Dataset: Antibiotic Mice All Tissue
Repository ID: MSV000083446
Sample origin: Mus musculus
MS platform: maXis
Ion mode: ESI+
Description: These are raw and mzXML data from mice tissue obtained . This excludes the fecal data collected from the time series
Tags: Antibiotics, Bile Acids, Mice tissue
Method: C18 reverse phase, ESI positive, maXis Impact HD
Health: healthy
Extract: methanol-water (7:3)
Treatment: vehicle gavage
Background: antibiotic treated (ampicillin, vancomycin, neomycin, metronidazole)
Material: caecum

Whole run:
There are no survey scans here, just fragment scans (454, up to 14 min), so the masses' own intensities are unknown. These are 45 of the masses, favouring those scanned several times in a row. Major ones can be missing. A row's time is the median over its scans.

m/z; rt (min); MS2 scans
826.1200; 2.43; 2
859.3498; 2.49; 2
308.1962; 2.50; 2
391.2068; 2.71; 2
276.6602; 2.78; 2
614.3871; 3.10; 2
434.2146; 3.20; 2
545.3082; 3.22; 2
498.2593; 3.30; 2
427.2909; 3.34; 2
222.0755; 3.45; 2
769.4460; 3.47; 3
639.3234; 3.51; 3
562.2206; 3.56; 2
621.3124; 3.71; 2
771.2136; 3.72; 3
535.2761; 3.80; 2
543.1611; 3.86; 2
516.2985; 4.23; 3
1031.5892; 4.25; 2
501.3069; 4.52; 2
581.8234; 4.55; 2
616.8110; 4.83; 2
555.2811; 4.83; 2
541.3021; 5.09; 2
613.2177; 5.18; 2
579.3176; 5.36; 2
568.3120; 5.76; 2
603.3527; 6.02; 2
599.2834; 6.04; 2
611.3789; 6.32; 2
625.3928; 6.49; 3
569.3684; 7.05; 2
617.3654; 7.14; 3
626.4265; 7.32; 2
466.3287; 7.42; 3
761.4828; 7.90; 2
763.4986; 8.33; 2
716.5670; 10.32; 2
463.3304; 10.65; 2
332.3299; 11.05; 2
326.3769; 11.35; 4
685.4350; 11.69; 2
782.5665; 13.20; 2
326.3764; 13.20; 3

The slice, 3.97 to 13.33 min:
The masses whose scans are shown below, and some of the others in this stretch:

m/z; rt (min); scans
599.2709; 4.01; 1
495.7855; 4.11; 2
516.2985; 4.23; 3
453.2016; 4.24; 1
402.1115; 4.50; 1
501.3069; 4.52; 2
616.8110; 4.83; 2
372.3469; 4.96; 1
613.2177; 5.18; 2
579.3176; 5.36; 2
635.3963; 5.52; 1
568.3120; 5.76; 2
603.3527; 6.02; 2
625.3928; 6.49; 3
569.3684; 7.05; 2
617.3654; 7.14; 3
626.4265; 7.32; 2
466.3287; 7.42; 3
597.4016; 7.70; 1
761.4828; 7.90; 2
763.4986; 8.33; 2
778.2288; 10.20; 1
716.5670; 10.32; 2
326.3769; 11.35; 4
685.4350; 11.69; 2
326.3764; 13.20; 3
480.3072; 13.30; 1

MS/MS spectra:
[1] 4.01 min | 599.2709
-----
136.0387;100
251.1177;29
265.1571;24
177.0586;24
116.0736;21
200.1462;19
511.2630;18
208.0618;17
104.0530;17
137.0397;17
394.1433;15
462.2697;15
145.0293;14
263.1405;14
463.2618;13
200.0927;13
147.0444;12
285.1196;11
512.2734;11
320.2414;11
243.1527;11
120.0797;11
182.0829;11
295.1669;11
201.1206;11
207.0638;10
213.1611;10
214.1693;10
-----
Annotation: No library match. No formula scored well.

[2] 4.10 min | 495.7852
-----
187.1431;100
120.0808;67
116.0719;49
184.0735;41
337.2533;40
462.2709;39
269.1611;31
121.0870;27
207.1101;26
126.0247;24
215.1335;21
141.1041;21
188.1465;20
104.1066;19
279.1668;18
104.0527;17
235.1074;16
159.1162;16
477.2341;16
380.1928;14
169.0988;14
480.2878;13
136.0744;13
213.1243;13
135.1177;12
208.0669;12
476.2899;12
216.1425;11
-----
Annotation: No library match. No formula scored well. Small ions: 159.1162 C12H15+, 135.1177 C10H15+, 120.0808 C8H10N+, 104.1066 C5H14NO+. Commonly read as 120.0808 (phenylalanine immonium), 104.1066 (choline), though other structures fit.

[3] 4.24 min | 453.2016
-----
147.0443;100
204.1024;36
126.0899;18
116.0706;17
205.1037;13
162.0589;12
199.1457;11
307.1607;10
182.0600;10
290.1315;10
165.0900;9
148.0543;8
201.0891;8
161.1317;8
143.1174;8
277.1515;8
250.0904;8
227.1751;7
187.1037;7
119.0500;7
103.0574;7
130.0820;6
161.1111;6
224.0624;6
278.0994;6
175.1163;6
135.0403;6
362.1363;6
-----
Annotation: Ion formula probably C25H29N2O6+. Confidence 0.53.
Peak formulas, by exact mass:
- 116.0706 C5H10NO2+
- 119.0500 C8H7O+
- 126.0899 C7H12NO+
- 135.0403 C3H7N2O4+
- 143.1174 C7H15N2O+
- 147.0443 C9H7O2+
- 161.1317 C12H17+
- 165.0900 C10H13O2+
- 182.0600 C12H8NO+
- 201.0891 C13H13O2+
- 204.1024 C12H14NO2+
- 362.1363 C22H20NO4+ (C3H9NO2 lost)

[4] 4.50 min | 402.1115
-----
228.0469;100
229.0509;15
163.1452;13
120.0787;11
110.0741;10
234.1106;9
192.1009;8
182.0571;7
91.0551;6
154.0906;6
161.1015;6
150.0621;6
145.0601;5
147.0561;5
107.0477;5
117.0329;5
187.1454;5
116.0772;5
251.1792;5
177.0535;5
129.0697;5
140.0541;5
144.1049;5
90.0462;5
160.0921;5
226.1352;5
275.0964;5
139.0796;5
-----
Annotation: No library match. No formula scored well. Small ions: 145.0601 C5H9N2O3+, 91.0551 C7H7+.

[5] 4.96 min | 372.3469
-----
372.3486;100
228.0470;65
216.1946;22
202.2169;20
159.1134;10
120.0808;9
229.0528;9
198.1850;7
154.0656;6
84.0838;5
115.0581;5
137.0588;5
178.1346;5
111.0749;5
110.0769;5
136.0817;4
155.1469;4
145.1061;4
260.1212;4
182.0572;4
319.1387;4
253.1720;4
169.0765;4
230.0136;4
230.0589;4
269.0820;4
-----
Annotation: Ion formula probably C22H46NO3+. A better scan would help confirm this.

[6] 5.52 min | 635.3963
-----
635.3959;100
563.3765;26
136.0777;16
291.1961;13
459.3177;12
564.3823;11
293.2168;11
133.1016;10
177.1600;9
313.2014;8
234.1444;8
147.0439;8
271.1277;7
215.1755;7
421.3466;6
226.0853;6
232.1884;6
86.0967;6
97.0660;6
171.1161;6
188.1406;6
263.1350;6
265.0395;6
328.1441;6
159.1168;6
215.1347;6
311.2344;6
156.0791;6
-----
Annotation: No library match. No formula scored well. Small ions: 159.1168 C12H15+, 133.1016 C10H13+, 86.0967 C5H12N+. Commonly read as 86.0967 (leucine or isoleucine immonium), though other structures fit.

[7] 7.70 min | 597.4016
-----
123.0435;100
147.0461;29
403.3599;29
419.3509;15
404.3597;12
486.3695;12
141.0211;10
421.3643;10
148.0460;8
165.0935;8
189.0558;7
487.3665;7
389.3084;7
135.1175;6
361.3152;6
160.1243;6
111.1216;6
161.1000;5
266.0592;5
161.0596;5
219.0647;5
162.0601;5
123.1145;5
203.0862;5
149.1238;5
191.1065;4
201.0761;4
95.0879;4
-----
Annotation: Ion formula probably C33H57O9+. A better scan would help confirm this. Confidence 0.76.
Peak formulas, by exact mass:
- 123.0435 C7H7O2+
- 135.1175 C10H15+
- 161.0596 C10H9O2+
- 191.1065 C12H15O2+
- 201.0761 C9H13O5+
- 203.0862 C16H11+
- 219.0647 C12H11O4+
- 419.3509 C27H47O3+
- 421.3643 C27H49O3+
- 486.3695 C31H50O4+•

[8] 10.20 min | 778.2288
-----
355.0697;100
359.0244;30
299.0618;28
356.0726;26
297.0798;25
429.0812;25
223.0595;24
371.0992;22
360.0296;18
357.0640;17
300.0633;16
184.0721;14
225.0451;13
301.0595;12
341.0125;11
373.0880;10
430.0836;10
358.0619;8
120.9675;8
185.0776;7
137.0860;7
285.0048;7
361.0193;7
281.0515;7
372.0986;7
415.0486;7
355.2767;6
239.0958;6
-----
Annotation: Likely siloxane background ion. Confidence 0.95.

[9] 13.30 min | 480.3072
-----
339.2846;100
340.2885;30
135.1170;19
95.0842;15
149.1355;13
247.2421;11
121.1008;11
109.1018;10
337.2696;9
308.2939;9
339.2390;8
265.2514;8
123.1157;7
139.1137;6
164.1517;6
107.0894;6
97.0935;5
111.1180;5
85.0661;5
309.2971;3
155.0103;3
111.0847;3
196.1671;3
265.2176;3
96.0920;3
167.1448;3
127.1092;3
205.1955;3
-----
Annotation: The ion is C23H47NO7P+.

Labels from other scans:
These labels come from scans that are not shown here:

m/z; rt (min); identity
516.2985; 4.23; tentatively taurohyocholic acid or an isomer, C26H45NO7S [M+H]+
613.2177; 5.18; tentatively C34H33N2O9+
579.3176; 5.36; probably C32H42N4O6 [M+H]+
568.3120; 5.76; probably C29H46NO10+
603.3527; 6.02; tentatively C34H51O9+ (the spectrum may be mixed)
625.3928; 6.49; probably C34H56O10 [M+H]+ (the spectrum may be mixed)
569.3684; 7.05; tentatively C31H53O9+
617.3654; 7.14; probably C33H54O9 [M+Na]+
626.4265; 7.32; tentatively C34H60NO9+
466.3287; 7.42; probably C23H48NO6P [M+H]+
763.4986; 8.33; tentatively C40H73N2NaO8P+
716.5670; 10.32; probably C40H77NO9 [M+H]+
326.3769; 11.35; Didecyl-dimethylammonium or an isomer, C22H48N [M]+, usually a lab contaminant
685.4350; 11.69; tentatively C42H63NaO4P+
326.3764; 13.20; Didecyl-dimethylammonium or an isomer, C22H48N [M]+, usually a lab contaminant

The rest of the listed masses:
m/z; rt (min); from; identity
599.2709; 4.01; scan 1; not assigned
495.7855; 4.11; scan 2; not assigned
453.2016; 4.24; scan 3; tentatively C25H29N2O6+
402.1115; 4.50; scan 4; not assigned
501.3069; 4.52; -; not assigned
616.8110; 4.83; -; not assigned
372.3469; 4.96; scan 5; tentatively C22H46NO3+
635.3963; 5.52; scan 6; not assigned
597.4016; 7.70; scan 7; tentatively C33H57O9+
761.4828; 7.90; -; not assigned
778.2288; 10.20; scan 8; probably a siloxane background ion
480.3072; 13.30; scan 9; probably C23H47NO7P+